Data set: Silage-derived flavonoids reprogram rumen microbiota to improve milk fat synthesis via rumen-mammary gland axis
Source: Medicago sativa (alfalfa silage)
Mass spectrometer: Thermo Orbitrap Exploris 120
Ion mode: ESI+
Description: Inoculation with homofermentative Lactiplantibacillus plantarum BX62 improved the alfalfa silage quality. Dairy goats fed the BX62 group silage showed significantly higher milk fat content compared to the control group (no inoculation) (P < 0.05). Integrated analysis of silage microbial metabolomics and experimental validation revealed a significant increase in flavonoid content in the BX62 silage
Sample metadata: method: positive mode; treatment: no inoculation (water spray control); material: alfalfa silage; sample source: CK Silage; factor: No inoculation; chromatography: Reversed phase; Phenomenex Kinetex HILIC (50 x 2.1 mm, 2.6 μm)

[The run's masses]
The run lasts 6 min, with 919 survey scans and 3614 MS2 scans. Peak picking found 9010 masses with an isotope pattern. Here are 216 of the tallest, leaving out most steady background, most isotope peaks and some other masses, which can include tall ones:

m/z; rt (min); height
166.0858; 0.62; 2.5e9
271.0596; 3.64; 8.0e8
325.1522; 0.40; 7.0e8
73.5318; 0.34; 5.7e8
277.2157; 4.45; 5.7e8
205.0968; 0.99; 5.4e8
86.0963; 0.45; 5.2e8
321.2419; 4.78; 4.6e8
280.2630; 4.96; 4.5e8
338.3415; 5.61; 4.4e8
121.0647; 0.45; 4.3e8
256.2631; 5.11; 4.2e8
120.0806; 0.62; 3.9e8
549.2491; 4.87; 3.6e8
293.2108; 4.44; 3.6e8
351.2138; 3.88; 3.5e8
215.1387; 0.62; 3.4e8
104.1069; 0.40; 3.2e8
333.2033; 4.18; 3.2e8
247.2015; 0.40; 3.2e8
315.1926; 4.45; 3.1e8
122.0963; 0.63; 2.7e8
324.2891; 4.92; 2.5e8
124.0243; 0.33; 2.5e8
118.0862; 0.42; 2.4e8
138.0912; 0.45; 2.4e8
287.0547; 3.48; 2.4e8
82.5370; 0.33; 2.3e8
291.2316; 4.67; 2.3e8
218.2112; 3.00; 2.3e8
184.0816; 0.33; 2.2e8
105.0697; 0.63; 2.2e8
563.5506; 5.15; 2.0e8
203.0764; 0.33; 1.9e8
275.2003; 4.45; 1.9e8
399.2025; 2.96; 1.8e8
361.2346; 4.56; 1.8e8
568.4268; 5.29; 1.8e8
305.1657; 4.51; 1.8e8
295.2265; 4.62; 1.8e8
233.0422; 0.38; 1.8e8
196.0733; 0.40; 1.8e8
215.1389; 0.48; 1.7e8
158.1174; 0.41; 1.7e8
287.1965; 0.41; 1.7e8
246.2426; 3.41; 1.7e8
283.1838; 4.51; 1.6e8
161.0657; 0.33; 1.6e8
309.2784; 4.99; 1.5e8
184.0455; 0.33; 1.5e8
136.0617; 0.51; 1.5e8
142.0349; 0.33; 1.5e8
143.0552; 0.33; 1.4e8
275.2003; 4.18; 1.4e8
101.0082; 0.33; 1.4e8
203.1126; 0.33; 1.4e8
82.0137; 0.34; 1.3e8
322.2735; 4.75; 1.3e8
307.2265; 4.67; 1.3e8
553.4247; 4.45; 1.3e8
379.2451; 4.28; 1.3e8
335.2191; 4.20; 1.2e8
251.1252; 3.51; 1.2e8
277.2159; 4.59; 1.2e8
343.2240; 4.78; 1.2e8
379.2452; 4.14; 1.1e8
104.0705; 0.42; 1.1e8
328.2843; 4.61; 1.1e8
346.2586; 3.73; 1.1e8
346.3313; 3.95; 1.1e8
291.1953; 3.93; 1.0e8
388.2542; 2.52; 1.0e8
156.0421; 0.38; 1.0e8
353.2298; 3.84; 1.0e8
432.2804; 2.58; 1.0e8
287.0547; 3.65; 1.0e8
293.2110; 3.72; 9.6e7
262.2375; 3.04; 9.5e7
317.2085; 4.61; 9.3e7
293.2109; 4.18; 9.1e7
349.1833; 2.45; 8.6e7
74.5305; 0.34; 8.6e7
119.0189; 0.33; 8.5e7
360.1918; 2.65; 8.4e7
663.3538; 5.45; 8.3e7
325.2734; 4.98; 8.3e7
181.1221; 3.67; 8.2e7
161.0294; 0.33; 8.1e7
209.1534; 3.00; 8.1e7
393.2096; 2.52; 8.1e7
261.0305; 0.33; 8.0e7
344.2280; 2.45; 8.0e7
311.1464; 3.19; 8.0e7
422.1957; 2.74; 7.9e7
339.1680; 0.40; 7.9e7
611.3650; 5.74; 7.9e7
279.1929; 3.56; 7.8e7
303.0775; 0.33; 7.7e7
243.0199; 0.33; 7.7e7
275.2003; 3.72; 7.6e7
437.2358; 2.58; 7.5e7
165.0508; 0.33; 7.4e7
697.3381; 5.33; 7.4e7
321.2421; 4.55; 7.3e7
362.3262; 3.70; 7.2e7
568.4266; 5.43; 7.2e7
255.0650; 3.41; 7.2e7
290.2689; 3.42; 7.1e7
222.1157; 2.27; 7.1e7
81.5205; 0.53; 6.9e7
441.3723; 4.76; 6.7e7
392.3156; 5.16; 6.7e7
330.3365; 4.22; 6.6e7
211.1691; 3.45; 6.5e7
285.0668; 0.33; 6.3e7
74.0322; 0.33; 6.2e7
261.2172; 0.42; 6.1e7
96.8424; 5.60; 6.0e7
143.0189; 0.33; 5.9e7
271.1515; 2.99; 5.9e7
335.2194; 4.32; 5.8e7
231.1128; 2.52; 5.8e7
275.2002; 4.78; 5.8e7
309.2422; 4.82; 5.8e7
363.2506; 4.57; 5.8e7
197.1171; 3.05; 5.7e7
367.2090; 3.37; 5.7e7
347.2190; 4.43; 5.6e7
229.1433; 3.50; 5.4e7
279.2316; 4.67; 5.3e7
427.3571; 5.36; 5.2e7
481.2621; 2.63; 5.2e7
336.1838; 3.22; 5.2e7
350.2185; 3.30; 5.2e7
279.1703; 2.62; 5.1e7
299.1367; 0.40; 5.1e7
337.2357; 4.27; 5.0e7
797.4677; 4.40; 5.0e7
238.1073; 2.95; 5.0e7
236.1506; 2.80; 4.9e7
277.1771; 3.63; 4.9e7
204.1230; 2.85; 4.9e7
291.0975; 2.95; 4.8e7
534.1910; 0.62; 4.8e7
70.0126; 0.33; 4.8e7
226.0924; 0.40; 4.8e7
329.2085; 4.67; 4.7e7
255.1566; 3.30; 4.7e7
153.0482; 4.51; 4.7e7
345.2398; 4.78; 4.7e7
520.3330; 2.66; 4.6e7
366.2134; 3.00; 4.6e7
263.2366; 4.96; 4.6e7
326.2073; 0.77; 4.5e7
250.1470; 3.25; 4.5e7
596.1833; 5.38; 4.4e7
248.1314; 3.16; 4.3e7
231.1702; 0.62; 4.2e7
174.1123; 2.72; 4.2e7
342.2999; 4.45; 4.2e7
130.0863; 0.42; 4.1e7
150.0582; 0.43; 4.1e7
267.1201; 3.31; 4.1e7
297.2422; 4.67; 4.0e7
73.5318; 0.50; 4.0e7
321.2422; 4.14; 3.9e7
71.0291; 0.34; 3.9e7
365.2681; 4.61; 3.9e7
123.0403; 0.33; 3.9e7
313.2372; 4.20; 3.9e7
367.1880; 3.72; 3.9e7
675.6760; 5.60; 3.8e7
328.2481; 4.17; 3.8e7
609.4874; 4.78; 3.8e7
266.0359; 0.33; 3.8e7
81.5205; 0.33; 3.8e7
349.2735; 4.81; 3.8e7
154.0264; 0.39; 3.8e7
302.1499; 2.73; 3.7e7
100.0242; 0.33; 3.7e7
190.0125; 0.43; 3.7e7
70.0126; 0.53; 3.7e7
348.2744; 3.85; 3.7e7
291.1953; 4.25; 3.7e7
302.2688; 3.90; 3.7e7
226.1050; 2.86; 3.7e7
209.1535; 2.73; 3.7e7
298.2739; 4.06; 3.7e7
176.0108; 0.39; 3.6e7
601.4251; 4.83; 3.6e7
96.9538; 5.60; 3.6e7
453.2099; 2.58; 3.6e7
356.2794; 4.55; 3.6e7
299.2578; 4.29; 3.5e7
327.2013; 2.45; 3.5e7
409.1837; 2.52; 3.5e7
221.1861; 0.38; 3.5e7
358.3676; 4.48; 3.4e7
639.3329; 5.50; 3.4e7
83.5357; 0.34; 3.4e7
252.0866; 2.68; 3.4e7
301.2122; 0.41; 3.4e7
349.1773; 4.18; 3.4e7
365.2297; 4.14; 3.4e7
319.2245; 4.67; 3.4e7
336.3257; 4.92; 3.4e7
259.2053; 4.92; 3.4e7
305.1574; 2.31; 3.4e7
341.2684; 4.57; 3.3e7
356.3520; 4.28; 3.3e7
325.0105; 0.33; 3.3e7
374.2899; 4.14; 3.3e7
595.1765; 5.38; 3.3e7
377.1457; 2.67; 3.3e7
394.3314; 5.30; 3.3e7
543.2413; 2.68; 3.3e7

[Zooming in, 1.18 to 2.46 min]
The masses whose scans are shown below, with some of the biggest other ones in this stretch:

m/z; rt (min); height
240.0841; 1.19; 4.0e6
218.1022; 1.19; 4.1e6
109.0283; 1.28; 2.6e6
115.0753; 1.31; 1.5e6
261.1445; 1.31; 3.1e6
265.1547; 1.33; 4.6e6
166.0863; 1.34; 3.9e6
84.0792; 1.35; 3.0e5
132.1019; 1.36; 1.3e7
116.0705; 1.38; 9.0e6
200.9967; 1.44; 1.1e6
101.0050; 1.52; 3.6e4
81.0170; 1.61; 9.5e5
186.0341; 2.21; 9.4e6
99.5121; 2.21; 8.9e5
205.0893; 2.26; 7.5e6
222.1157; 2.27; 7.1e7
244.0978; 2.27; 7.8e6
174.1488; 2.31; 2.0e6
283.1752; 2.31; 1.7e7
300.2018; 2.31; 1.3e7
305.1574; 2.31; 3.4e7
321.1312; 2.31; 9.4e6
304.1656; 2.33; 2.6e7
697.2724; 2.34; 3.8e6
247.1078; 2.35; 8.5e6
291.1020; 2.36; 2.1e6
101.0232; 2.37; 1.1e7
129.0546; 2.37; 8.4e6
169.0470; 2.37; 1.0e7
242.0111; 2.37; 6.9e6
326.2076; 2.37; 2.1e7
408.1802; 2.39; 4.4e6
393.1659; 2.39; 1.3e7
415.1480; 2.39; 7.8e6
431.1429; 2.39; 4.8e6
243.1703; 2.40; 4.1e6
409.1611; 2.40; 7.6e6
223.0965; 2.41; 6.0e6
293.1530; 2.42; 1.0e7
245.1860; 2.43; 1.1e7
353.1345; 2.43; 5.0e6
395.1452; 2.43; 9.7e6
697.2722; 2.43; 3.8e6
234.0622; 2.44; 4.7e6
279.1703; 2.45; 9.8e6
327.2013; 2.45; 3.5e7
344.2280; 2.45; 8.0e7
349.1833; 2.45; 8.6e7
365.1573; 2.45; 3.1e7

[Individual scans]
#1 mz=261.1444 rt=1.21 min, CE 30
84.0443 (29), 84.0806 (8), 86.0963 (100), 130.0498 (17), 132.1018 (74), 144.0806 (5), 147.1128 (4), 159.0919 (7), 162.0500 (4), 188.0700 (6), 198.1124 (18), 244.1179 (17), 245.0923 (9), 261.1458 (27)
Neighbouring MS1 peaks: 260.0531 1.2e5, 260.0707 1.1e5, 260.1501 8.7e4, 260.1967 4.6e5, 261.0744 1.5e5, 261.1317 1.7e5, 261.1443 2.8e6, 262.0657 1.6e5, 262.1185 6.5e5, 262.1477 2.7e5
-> Neutral losses: H3N (ammonia) to 244.1179, C5H7NO3 (pyroglutamic acid) to 132.1018. Marker ions: 86.0963 leucine/isoleucine immonium. Putatively gamma-Glutamylleucine (C11H20N2O5, [M+H]+): CC(C)CC(NC(=O)CCC(N)C(=O)O)C(=O)O No standard was run, so an isomer is possible. Class: Carboxylic acids and derivatives.

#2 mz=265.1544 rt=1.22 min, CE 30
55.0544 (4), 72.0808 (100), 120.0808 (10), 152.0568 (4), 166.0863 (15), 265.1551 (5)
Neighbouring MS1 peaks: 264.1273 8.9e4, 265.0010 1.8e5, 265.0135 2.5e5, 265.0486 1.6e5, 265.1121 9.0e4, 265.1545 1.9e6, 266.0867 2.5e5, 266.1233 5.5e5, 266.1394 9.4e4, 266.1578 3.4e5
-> Diagnostic: 120.0808 phenylalanine immonium, 72.0808 valine immonium. Level 2: Valylphenylalanine | C14H20N2O3 | [M+H]+ | CC(C)C(N)C(=O)NC(Cc1ccccc1)C(=O)O. Belongs to Carboxylic acids and derivatives.

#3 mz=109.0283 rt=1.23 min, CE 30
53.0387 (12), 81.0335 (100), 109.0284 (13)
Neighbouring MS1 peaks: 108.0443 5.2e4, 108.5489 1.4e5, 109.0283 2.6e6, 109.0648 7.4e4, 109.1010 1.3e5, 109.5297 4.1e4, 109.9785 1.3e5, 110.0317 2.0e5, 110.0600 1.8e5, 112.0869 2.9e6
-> Fragment formulas: 81.0335 C5H5O+, 53.0387 C4H5+. The ion is C6H5O2+. Confidence 1.00.

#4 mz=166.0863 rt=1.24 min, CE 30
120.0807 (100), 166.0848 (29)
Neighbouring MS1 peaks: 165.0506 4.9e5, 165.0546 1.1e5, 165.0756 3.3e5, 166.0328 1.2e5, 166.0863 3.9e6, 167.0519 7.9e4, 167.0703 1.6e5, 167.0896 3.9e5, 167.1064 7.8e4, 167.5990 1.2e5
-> C9H11NO2, seen as [M+H]+. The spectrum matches Phenylalanine, NC(Cc1ccccc1)C(=O)O (MSI level 2). (Carboxylic acids and derivatives)

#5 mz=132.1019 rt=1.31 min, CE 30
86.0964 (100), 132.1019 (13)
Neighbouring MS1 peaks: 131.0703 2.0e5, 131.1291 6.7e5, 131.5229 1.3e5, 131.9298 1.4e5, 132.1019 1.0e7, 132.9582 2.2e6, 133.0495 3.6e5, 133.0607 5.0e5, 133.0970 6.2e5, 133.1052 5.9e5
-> The ion is C6H14NO2+. Confidence 1.00. Likely class: Carboxylic acids and derivatives.

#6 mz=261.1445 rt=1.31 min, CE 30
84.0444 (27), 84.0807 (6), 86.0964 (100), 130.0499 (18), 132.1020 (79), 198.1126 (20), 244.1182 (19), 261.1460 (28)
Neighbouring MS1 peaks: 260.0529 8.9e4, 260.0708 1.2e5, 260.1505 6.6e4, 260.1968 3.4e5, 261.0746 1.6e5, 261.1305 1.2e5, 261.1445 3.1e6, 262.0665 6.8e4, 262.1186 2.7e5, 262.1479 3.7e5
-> Neutral losses: C5H7NO3 (pyroglutamic acid) to 132.1020. Characteristic ions: 86.0964 leucine/isoleucine immonium. Putatively gamma-Glutamylleucine (C11H20N2O5, [M+H]+): CC(C)CC(NC(=O)CCC(N)C(=O)O)C(=O)O No standard was run, so an isomer is possible. Compound class: Organic acids and derivatives / Carboxylic acids and derivatives.

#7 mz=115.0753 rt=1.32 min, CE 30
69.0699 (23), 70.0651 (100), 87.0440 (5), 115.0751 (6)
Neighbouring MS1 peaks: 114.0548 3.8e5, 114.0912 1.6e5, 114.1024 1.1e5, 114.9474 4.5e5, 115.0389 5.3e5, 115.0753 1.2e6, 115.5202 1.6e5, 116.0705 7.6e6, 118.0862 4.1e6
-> Low-mass fragments fit 70.0651 C4H8N+, 69.0699 C5H9+. The spectrum may be mixed.

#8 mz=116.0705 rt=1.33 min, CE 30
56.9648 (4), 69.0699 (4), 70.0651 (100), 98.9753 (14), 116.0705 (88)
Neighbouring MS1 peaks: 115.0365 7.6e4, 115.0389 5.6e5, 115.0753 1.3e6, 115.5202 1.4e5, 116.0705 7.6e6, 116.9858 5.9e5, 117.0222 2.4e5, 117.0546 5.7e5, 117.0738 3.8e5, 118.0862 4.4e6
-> The ion is C5H10NO2+. Confidence 1.00. Likely class: Carboxylic acids and derivatives. May be an in-source fragment.

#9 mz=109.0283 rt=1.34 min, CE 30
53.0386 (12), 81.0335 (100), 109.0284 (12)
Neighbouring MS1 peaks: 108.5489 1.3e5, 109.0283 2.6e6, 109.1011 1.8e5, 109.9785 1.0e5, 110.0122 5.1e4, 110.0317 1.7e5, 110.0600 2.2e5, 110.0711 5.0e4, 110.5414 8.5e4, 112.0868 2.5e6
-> Fragment formulas: 81.0335 C5H5O+, 53.0386 C4H5+. The ion is C6H5O2+. Confidence 1.00.

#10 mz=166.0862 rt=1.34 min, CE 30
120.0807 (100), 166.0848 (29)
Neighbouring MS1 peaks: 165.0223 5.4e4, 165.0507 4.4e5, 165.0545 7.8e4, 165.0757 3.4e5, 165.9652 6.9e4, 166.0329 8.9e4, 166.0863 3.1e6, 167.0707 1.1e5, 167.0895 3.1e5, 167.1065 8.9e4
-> C9H11NO2, seen as [M+H]+. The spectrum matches Phenylalanine, NC(Cc1ccccc1)C(=O)O (MSI level 2). Compound class: Organic acids and derivatives > Carboxylic acids and derivatives.

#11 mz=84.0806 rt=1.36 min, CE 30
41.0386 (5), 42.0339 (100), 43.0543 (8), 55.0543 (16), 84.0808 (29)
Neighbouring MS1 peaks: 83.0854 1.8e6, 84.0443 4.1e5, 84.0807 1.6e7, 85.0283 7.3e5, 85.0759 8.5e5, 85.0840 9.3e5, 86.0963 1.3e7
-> Fragment formulas: 55.0543 C4H7+, 43.0543 C3H7+, 42.0339 C2H4N+, 41.0386 C3H5+. The ion is C5H10N+. Confidence 0.99. Likely class: Organonitrogen compounds.

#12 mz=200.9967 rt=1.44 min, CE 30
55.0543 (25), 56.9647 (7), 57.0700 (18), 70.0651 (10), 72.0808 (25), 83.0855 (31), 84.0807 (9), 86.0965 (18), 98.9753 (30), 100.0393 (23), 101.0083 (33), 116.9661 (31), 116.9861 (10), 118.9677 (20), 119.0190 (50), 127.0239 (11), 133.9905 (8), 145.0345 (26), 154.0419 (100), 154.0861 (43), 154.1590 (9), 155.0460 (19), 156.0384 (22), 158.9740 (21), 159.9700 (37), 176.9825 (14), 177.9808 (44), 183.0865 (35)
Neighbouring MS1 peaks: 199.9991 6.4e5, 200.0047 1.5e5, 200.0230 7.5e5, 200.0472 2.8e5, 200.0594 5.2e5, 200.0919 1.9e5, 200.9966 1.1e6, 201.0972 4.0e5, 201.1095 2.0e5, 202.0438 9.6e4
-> Unknown.

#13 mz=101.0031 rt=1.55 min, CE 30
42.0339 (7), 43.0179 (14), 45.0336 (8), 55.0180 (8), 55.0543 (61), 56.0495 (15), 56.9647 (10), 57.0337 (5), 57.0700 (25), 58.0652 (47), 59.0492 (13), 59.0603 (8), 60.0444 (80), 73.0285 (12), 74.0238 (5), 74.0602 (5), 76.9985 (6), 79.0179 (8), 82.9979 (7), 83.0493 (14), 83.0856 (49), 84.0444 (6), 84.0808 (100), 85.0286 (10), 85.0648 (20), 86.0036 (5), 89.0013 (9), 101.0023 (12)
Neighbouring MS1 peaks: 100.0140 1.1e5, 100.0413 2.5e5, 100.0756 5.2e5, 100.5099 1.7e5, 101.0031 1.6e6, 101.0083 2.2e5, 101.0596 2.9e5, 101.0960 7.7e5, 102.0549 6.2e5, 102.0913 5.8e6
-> No confident match or formula. The spectrum may be mixed.

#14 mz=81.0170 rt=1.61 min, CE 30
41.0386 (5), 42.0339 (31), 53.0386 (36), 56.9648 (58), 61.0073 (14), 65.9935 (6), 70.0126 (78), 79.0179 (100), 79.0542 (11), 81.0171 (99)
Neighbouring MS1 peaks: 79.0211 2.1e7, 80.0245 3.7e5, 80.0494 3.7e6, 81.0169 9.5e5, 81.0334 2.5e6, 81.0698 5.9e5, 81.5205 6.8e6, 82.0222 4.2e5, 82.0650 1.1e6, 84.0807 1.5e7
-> Low-mass fragments fit 42.0339 C2H4N+. The spectrum may be mixed.

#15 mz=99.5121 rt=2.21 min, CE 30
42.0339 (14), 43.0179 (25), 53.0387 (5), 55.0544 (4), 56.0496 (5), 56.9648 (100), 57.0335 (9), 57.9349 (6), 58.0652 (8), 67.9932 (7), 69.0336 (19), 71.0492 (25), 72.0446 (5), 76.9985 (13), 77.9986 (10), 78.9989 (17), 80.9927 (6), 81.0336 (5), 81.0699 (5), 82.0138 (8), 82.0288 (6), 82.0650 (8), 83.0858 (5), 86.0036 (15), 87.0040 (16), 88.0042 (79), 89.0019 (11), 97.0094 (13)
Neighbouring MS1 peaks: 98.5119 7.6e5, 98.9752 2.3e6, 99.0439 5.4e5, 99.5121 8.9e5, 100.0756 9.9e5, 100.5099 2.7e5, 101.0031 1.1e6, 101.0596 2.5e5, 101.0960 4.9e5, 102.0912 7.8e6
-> Unknown. The spectrum may be mixed.

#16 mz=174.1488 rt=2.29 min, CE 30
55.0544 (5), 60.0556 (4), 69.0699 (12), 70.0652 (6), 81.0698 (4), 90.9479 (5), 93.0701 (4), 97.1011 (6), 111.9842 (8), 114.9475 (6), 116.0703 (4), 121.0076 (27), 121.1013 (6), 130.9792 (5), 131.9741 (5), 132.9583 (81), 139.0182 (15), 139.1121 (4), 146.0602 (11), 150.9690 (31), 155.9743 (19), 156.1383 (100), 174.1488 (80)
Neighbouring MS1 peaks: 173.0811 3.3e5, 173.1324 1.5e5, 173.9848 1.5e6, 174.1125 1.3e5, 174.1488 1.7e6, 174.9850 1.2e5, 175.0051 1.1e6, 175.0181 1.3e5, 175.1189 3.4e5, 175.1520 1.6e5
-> Ion formula probably C9H20NO2+. The call may need more than this one scan. The spectrum may be mixed.

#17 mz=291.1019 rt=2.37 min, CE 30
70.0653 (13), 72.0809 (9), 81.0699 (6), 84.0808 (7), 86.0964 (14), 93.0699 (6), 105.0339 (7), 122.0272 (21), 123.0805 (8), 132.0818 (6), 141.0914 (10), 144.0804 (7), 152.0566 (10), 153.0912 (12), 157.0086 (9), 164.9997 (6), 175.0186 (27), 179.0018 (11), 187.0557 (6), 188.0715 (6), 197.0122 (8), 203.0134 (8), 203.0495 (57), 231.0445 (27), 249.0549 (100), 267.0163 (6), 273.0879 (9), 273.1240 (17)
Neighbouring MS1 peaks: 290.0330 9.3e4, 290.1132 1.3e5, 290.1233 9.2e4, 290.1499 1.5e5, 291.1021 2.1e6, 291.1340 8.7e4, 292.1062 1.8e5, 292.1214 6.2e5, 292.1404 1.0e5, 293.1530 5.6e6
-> Neutral losses: C3H6 to 249.0549. Low-mass fragments fit 153.0912 C9H13O2+, 141.0914 C8H13O2+, 86.0964 C5H12N+, 72.0809 C4H10N+, 70.0653 C4H8N+.

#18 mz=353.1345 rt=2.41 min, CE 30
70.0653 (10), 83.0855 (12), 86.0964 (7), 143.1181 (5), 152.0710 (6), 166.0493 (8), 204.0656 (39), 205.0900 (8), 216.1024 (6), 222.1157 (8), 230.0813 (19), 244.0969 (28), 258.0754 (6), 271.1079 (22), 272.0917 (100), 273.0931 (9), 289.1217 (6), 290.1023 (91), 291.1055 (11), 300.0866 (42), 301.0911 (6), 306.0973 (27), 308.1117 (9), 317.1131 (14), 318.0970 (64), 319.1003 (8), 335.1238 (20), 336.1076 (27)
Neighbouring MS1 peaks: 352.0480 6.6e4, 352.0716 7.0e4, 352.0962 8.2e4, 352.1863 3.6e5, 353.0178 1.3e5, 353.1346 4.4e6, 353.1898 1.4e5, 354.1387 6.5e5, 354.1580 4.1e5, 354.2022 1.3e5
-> Peaks explained: 318.0970 C16H16NO6+, 290.1023 C15H16NO5+, 272.0917 C15H14NO4+. Ion formula probably C16H21N2O7+. Confidence 0.59.

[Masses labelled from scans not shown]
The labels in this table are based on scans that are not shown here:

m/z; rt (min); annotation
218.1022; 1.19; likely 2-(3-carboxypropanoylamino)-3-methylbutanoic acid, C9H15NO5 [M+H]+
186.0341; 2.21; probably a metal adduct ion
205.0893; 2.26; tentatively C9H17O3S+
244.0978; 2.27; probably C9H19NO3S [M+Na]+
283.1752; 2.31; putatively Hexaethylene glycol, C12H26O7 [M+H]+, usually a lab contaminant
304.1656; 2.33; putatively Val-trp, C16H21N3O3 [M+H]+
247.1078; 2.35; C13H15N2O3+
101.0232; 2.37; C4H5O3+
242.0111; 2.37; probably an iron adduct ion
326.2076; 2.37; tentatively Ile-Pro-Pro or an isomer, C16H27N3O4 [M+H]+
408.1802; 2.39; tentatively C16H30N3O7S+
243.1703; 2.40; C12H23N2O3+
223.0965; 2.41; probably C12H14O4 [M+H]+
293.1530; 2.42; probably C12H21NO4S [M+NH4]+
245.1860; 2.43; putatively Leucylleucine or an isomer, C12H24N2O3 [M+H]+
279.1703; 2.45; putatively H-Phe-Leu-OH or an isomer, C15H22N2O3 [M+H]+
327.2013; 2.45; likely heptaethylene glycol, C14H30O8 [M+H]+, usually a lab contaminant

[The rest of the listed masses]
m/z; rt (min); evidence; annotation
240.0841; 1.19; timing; probably [M+Na]+ of the molecule that gives 218.1022 (C9H15NO5)
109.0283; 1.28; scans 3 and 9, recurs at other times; C6H5O2+ (perhaps background, or a peak's tail)
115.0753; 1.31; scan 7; not assigned
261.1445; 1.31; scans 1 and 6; putatively gamma-Glutamylleucine or an isomer, C11H20N2O5 [M+H]+
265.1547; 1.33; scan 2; putatively Valylphenylalanine, C14H20N2O3 [M+H]+
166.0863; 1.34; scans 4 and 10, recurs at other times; putatively Phenylalanine, C9H11NO2 [M+H]+ (perhaps background, or a peak's tail)
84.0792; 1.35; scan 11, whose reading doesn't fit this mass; not assigned
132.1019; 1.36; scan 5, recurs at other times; C6H14NO2+ (perhaps background, or a peak's tail)
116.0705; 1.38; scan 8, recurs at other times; C5H10NO2+ (perhaps background, or a peak's tail)
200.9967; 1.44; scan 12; not assigned
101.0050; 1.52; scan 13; not assigned
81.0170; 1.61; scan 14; not assigned
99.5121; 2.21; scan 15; not assigned
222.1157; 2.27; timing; probably [M+H]+ of the molecule that gives 244.0978 (C9H19NO3S)
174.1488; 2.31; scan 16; tentatively C9H20NO2+ (the spectrum may be mixed)
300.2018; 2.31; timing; probably [M+NH4]+ of the molecule that gives 283.1752 (putatively Hexaethylene glycol), usually a lab contaminant
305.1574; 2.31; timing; probably [M+Na]+ of the molecule that gives 283.1752 (putatively Hexaethylene glycol), usually a lab contaminant
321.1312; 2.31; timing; probably [M+K]+ of the molecule that gives 283.1752 (putatively Hexaethylene glycol), usually a lab contaminant
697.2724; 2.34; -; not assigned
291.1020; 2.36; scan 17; not assigned
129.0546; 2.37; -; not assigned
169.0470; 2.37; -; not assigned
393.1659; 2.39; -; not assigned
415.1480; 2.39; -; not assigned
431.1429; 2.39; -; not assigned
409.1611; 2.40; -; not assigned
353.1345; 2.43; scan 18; tentatively C16H21N2O7+
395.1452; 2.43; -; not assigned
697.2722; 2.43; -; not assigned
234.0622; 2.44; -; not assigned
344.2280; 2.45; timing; probably [M+NH4]+ of the molecule that gives 327.2013 (likely heptaethylene glycol), usually a lab contaminant
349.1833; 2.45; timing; probably [M+Na]+ of the molecule that gives 327.2013 (likely heptaethylene glycol), usually a lab contaminant
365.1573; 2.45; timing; probably [M+K]+ of the molecule that gives 327.2013 (likely heptaethylene glycol), usually a lab contaminant

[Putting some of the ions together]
- At 1.19 min, 2 masses probably come from one molecule, likely 2-(3-carboxypropanoylamino)-3-methylbutanoic acid (C9H15NO5): 218.1022 [M+H]+ and 240.0841 [M+Na]+.
- At 2.27 min, 2 masses probably come from one molecule, C9H19NO3S: 244.0978 [M+Na]+ and 222.1157 [M+H]+.
- At 2.31 min, 4 masses probably come from one molecule, putatively Hexaethylene glycol (C12H26O7), usually a lab contaminant: 283.1752 [M+H]+, 305.1574 [M+Na]+, 300.2018 [M+NH4]+ and 321.1312 [M+K]+.
- At 2.45 min, 4 masses probably come from one molecule, likely heptaethylene glycol (C14H30O8), usually a lab contaminant: 327.2013 [M+H]+, 349.1833 [M+Na]+, 344.2280 [M+NH4]+ and 365.1573 [M+K]+.